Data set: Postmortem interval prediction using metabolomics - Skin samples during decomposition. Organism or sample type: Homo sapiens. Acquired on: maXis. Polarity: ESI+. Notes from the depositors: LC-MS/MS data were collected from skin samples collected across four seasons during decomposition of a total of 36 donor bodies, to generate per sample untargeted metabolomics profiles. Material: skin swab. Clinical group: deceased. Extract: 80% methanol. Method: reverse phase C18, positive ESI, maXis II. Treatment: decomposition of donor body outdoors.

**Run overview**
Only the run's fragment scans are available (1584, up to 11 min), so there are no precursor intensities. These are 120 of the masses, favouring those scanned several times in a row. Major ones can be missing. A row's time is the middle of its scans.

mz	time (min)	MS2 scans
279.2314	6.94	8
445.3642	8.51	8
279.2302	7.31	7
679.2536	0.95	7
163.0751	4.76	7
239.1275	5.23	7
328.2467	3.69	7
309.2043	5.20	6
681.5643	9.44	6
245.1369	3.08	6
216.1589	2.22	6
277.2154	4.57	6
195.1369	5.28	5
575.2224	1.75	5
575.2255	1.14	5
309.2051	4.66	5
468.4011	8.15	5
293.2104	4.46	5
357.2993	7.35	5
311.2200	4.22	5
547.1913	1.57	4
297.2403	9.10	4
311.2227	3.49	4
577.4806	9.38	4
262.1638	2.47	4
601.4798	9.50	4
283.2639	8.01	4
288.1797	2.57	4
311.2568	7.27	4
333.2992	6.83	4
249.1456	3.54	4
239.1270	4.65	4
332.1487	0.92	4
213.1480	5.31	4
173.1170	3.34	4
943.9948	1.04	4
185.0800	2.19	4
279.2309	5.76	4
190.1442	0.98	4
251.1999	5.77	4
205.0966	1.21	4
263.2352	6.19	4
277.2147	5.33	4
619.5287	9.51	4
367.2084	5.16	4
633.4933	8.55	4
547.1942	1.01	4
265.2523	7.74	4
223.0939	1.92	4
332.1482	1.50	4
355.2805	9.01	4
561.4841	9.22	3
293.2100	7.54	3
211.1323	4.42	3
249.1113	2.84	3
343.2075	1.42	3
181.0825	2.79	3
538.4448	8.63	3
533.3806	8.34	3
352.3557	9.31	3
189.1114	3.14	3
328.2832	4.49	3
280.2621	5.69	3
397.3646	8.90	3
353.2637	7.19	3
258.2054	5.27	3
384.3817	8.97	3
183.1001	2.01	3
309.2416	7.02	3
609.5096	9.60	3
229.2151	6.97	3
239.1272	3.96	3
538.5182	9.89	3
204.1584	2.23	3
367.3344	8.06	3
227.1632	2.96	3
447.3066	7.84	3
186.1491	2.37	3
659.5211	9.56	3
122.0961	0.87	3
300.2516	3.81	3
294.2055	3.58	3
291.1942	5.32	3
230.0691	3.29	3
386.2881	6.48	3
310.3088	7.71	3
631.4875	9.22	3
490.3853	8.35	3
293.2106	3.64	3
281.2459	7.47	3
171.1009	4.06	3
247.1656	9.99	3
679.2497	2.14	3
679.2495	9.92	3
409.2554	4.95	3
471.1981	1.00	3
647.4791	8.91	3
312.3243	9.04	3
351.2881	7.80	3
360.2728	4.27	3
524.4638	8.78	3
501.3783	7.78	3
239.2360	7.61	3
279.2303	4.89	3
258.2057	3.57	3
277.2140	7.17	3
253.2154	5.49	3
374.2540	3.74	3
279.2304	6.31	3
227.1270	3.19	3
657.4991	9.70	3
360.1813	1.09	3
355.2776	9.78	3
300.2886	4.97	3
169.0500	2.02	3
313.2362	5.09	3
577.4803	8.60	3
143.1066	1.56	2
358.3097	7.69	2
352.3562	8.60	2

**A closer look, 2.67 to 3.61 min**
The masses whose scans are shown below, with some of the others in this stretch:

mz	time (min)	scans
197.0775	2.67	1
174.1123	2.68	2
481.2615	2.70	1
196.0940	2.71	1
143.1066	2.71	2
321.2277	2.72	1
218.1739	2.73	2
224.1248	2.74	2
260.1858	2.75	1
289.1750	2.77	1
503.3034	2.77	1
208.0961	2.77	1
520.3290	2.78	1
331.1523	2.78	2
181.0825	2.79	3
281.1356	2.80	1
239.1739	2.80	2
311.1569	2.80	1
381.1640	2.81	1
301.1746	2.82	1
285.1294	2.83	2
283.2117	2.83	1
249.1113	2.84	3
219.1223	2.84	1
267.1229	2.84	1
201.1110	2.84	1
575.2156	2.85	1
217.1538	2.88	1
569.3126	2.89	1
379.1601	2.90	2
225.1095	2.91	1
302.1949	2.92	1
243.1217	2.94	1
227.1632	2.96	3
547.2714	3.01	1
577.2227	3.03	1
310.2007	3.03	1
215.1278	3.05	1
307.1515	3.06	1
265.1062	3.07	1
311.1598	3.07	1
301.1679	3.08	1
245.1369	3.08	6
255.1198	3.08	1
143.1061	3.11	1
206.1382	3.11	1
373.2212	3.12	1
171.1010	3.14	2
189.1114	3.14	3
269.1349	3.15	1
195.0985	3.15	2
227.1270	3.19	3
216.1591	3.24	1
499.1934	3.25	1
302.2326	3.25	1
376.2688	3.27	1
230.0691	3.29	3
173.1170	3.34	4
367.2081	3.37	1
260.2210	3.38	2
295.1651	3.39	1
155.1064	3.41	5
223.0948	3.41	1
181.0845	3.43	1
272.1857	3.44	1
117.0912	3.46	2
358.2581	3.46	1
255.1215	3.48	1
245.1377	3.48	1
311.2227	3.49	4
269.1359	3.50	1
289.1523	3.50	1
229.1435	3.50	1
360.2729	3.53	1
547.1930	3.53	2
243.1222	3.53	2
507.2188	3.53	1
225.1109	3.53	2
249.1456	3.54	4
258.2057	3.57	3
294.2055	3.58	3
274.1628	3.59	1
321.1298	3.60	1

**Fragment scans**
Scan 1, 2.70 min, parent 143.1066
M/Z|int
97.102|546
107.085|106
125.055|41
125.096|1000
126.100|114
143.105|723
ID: Composition C8H15O2+; not identified further. Likely class: Lactones.
Assigned peaks:
  97.102: C7H13+
  107.085: C8H11+
  125.096: C8H13O+
  143.105: C8H15O2+ precursor

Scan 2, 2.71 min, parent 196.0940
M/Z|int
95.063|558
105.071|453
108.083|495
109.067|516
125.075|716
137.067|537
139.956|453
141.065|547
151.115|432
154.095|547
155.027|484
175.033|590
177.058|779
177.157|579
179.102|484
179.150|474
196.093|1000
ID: Tentative composition C8H15NNaO3+. Another ion of the same compound would help confirm this.

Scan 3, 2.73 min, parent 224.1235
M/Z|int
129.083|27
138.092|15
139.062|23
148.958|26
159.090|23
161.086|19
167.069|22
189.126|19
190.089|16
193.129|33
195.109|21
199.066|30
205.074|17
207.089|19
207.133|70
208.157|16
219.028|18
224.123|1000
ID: Tentative composition C10H19NNaO3+. Another ion of the same compound would help confirm this.

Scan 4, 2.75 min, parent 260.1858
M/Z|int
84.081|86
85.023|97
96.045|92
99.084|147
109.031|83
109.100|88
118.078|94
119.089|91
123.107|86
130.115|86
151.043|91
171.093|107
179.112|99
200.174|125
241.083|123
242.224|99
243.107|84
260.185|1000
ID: Fragments with one fitting formula: 84.081 C5H10N+. Possible markers: 84.081 (lysine or pipecolate immonium). Formula: undetermined. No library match.

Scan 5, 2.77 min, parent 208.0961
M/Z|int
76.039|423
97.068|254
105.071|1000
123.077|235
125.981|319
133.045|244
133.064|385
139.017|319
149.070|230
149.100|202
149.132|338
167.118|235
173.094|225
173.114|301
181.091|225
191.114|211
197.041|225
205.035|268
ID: Tentative composition C11H14NO3+.

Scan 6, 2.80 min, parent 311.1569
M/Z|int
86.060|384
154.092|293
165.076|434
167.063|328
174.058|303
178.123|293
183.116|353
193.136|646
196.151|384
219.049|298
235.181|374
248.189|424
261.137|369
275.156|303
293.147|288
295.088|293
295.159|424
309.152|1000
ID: Mass differences fit H2O to 293.147. Fragments with one fitting formula: 86.060 C4H8NO+. Formula: undetermined. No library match.

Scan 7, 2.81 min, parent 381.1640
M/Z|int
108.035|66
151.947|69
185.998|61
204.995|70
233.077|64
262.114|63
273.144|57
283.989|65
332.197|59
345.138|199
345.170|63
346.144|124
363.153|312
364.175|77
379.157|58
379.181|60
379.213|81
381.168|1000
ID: Mass differences fit H2O to 363.153. Formula: undetermined. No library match.

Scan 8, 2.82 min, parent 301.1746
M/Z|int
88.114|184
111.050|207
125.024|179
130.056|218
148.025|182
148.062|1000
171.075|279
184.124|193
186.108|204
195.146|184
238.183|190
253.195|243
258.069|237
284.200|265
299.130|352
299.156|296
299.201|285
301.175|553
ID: Fragments with one fitting formula: 88.114 C5H14N+. Formula: undetermined. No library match.

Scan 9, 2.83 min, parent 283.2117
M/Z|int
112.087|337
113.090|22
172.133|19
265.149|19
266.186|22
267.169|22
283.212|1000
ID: Tentative composition C14H27N4O2+.
Assigned peaks:
  112.087: C5H10N3+
  172.133: C9H18NO2+
  266.186: C14H24N3O2+
  283.212: C14H27N4O2+ precursor

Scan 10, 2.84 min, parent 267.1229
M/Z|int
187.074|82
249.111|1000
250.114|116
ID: Likely formula C14H18O5 ([M+H]+, ion C14H19O5+).
Assigned peaks:
  187.074: C12H11O2+
  249.111: C14H17O4+

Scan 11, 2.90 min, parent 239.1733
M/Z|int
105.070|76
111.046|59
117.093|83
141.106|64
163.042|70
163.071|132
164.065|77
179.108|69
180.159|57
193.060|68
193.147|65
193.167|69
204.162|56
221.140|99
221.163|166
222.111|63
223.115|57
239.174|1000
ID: Mass differences fit H2O to 221.163, CH2O2 to 193.167. Fragments with one fitting formula: 105.070 C8H9+. Formula: undetermined. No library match.

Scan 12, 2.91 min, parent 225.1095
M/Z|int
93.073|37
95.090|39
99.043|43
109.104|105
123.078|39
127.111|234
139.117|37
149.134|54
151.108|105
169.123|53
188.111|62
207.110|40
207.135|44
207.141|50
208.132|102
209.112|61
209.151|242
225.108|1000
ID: Formula: undetermined. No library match.

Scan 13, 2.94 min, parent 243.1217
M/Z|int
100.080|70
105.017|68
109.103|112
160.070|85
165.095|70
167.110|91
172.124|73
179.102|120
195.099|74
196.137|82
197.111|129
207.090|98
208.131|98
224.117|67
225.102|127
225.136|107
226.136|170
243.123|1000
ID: Tentative composition C12H19O5+. A better scan would help confirm this.

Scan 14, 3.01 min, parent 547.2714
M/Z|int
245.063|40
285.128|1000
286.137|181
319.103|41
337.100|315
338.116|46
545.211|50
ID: Likely formula C12H22O6 ([2M+Na]+, ion C24H44NaO12+). Another ion of the same compound would help confirm this.

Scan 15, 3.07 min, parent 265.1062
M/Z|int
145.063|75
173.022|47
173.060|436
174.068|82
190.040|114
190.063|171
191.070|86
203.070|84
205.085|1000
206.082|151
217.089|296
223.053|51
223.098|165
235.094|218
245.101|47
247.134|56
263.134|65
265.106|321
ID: Composition C14H17O5+; not identified further.
Assigned peaks:
  145.063: C10H9O+
  173.060: C11H9O2+
  191.070: C11H11O3+
  203.070: C12H11O3+
  205.085: C12H13O3+
  223.098: C12H15O4+
  265.106: C14H17O5+ precursor

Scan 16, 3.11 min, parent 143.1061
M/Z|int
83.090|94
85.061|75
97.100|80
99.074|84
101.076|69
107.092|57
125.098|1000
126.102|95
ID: Likely formula C8H14O2 ([M+H]+, ion C8H15O2+). A better scan would help confirm this.
Structure candidates for C8H14O2 [M+H]+, most likely first:
  gamma-Octanolactone, CCCCC1CCC(=O)O1 (9%)
  3,6-Octanedione, CCC(=O)CCC(=O)CC (4%)
  6-methylheptane-2,5-dione, CC(=O)CCC(=O)C(C)C (3%)
  3-methylheptane-2,6-dione, CC(=O)CCC(C)C(C)=O (3%)
  2,5-Octanedione, CCCC(=O)CCC(C)=O (3%)
  not listed (78%)
Assigned peaks:
  97.100: C7H13+
  125.098: C8H13O+

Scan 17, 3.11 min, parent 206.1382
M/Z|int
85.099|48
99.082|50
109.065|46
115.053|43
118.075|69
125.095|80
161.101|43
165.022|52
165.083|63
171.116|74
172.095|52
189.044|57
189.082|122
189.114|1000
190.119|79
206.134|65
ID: Likely Azelaic acid, O=C(O)CCCCCCCC(=O)O (C9H16O4, [M+NH4]+). Likely class: Fatty Acyls. A better scan would help confirm this.
Structure candidates for C9H16O4 [M+NH4]+, most likely first:
  Azelaic acid, O=C(O)CCCCCCCC(=O)O (80%)
  not listed (20%)
Assigned peaks:
  99.082: C6H11O+
  109.065: C7H9O+
  125.095: C8H13O+
  189.114: C9H17O4+

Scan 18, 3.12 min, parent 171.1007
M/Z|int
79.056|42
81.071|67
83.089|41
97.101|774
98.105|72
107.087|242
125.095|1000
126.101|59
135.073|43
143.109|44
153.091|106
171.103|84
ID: Composition C9H15O3+; not identified further.
Structure candidates for C9H14O3 [M+H]+, most likely first:
  3-butyl-3-methyloxolane-2,5-dione, CCCCC1(C)CC(=O)OC1=O (5%)
  3,3,4,4-tetramethyloxane-2,6-dione, CC1(C)CC(=O)OC(=O)C1(C)C (5%)
  3-methyl-3-propyloxane-2,6-dione, CCCC1(C)CCC(=O)OC1=O (3%)
  not listed (87%)
Assigned peaks:
  79.056: C6H7+
  81.071: C6H9+
  97.101: C7H13+
  107.087: C8H11+
  125.095: C8H13O+
  153.091: C9H13O2+
  171.103: C9H15O3+ precursor

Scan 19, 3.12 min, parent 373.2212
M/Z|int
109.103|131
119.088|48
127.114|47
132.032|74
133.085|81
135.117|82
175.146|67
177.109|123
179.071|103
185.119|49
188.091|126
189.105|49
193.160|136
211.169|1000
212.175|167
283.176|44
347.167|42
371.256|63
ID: Likely formula C19H32O7 ([M+H]+, ion C19H33O7+). Likely class: Fatty Acyls.
Assigned peaks:
  109.103: C8H13+
  133.085: C6H13O3+
  135.117: C10H15+
  175.146: C13H19+
  179.071: C10H11O3+
  185.119: C10H17O3+
  193.160: C13H21O+
  211.169: C13H23O2+
  283.176: C12H27O7+

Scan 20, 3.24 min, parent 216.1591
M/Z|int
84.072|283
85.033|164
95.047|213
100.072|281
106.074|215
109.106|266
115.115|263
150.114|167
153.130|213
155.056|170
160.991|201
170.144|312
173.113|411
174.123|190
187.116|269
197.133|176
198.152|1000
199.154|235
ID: Formula: undetermined. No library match.

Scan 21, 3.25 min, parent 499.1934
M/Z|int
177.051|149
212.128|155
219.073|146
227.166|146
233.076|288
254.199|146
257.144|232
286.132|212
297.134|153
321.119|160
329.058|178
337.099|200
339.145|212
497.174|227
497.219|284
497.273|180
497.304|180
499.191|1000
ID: Composition C25H32NaO9+; not identified further. Another ion of the same compound would help confirm this.

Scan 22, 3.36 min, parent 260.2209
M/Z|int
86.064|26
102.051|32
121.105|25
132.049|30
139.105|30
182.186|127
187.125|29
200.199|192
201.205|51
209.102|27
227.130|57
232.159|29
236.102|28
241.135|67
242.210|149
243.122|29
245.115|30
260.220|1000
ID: Tentative composition C14H30NO3+.

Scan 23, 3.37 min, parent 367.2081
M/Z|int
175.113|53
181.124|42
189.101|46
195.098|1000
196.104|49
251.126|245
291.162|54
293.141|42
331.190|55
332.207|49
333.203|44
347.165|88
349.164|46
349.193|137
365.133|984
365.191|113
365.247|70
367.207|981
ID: Tentative composition C18H32NaO6+.
Assigned peaks:
  175.113: C12H15O+
  181.124: C11H17O2+
  195.098: C9H16NaO3+
  251.126: C12H20NaO4+
  367.207: C18H32NaO6+ precursor

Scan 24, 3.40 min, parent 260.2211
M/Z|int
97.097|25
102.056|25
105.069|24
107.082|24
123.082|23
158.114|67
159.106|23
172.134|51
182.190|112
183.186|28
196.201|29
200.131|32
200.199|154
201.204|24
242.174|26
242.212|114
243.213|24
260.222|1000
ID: Composition C14H30NO3+; not identified further.
Assigned peaks:
  102.056: C4H8NO2+
  105.069: C8H9+
  123.082: C8H11O+
  172.134: C9H18NO2+
  182.190: C12H24N+
  200.199: C12H26NO+
  242.212: C14H28NO2+
  260.222: C14H30NO3+ precursor

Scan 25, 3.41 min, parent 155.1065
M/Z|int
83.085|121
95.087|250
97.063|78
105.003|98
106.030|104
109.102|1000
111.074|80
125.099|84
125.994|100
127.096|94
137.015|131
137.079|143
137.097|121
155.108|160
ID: Likely formula C9H14O2 ([M+H]+, ion C9H15O2+).
Assigned peaks:
  83.085: C6H11+
  95.087: C7H11+
  109.102: C8H13+
  137.097: C9H13O+
  155.108: C9H15O2+ precursor

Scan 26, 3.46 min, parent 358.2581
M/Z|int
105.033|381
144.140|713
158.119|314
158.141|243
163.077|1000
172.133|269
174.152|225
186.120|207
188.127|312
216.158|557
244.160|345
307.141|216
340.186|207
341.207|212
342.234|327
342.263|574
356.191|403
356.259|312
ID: Fragments with one fitting formula: 144.140 C8H18NO+. Formula candidates: C19H36NO5+ 0.38. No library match.

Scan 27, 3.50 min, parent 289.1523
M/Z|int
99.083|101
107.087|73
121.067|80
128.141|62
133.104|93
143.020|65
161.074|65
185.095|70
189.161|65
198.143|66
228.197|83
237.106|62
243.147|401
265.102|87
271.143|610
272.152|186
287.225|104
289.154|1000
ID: Tentative composition C16H21N2O3+. A better scan would help confirm this.
Assigned peaks:
  107.087: C8H11+
  185.095: C13H13O+
  243.147: C15H19N2O+
  271.143: C16H19N2O2+
  289.154: C16H21N2O3+ precursor

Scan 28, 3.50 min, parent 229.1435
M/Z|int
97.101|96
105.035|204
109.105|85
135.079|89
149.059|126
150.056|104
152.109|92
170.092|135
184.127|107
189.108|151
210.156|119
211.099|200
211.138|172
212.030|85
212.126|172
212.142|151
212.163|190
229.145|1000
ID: Tentative composition C12H21O4+. Another ion of the same compound would help confirm this.

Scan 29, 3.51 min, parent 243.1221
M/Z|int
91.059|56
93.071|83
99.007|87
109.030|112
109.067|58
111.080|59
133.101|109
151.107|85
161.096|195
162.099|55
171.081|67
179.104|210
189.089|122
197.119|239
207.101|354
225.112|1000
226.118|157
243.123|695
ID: Tentatively the lipid FA 12:3;O3 (C12H18O5, [M+H]+).
Assigned peaks:
  93.071: C7H9+
  99.007: C4H3O3+
  109.030: C6H5O2+
  111.080: C7H11O+
  133.101: C10H13+
  161.096: C11H13O+
  171.081: C12H11O+
  189.089: C12H13O2+
  197.119: C11H17O3+
  207.101: C12H15O3+
  225.112: C12H17O4+
  243.123: C12H19O5+ precursor

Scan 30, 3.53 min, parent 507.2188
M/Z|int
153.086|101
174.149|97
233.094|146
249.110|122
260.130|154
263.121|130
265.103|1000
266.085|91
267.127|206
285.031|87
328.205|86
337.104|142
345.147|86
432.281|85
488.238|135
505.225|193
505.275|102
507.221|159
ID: Elutes with scan 29, and the two masses fit one molecule, C12H18O5, as [M+H]+ there and [2M+Na]+ here. Without that clue: Tentative composition C27H31N4O6+. A better scan would help confirm this.
Assigned peaks:
  153.086: C4H13N2O4+
  174.149: C9H20NO2+
  260.130: C15H18NO3+
  263.121: C10H19N2O6+
  265.103: C21H13+
  267.127: C15H15N4O+
  337.104: C20H17O5+
  507.221: C27H31N4O6+ precursor

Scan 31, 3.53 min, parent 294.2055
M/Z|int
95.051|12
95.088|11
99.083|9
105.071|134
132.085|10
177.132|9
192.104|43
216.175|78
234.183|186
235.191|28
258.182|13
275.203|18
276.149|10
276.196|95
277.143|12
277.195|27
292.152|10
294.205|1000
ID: Composition C17H28NO3+; not identified further.
Assigned peaks:
  95.051: C6H7O+
  105.071: C8H9+
  192.104: C11H14NO2+
  216.175: C15H22N+
  234.183: C15H24NO+
  276.196: C17H26NO2+
  294.205: C17H28NO3+ precursor

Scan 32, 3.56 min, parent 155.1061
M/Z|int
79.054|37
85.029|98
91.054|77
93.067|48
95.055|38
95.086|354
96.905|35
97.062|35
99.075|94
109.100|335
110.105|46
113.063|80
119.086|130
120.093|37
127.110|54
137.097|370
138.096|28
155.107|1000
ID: Composition C9H15O2+; not identified further.
Assigned peaks:
  79.054: C6H7+
  85.029: C4H5O2+
  91.054: C7H7+
  95.086: C7H11+
  109.100: C8H13+
  119.086: C9H11+
  127.110: C8H15O+
  137.097: C9H13O+
  155.107: C9H15O2+ precursor

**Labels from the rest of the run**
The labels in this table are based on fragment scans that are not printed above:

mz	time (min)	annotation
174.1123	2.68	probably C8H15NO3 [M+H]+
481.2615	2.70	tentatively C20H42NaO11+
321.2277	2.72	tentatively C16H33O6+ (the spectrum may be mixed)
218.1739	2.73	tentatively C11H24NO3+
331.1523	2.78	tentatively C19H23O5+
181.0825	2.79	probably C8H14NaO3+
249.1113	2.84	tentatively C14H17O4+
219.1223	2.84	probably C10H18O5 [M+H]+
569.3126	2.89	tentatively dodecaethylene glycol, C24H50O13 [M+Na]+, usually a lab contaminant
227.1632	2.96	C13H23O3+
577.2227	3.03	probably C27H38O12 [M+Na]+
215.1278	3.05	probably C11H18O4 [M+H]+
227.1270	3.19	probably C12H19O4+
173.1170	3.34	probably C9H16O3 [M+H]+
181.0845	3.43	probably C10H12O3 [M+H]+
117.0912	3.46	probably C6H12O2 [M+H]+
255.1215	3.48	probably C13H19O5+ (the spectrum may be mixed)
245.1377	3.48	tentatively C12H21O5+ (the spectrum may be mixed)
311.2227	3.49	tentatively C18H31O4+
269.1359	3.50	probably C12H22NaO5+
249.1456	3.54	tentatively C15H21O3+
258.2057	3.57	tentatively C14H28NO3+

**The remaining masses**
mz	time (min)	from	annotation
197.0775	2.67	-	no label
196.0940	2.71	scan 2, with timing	probably [M+Na]+ of the molecule that gives 174.1123 (C8H15NO3)
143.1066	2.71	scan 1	C8H15O2+
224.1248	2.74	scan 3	tentatively C10H19NNaO3+
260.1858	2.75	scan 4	no label
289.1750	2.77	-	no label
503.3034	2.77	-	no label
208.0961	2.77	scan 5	tentatively C11H14NO3+
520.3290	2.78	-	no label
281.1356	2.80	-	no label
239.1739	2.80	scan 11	no label
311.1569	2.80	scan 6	no label
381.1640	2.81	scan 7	no label
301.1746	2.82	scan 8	no label
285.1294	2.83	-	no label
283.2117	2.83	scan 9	tentatively C14H27N4O2+
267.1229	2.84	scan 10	probably C14H18O5 [M+H]+
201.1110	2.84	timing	probably [M+H-H2O]+ of the molecule that gives 219.1223 (C10H18O5)
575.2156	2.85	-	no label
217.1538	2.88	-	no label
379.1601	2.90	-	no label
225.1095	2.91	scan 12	no label
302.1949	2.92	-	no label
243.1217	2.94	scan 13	tentatively C12H19O5+
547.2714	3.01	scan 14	probably C12H22O6 [2M+Na]+
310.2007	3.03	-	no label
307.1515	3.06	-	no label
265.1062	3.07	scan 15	C14H17O5+
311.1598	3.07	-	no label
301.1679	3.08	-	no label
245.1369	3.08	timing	probably [M+H-H2O]+ of the molecule that gives 547.2714 (C12H22O6)
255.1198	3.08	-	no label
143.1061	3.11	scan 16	probably C8H14O2 [M+H]+
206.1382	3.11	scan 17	likely Azelaic acid, C9H16O4 [M+NH4]+
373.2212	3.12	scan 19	probably C19H32O7 [M+H]+
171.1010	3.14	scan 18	C9H15O3+
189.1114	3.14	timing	probably [M+H]+ of the molecule that gives 206.1382 (likely Azelaic acid)
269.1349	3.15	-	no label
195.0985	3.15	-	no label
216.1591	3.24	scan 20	no label
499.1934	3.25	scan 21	probably C25H32NaO9+
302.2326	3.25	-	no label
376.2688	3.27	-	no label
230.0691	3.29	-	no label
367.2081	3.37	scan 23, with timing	probably [2M+Na]+ of the molecule that gives 173.1170 (C9H16O3)
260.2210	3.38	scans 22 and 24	tentatively C14H30NO3+
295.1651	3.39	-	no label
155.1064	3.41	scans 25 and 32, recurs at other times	probably C9H14O2 [M+H]+ (perhaps background, or a peak's tail)
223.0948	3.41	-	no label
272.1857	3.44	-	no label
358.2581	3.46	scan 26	no label
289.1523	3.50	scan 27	tentatively C16H21N2O3+
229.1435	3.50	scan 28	tentatively C12H21O4+
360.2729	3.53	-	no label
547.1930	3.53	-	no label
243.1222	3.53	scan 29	tentatively FA 12:3;O3, C12H18O5 [M+H]+
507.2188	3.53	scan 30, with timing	tentatively C27H31N4O6+, though it may just be [2M+Na]+ of the molecule that gives 243.1222 (tentatively FA 12:3;O3)
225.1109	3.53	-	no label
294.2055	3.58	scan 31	C17H28NO3+
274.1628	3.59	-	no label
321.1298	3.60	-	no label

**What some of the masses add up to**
- At 2.68 min, 2 masses probably come from one molecule, C8H15NO3: 174.1123 [M+H]+ and 196.0940 [M+Na]+.
- At 2.84 min, 2 masses probably come from one molecule, C10H18O5: 219.1223 [M+H]+ and 201.1110 [M+H-H2O]+.
- At 3.01 min, 2 masses probably come from one molecule, C12H22O6: 547.2714 [2M+Na]+ and 245.1369 [M+H-H2O]+.
- At 3.11 min, 2 masses probably come from one molecule, likely Azelaic acid (C9H16O4): 206.1382 [M+NH4]+ and 189.1114 [M+H]+.
- At 3.34 min, 2 masses probably come from one molecule, C9H16O3: 173.1170 [M+H]+ and 367.2081 [2M+Na]+.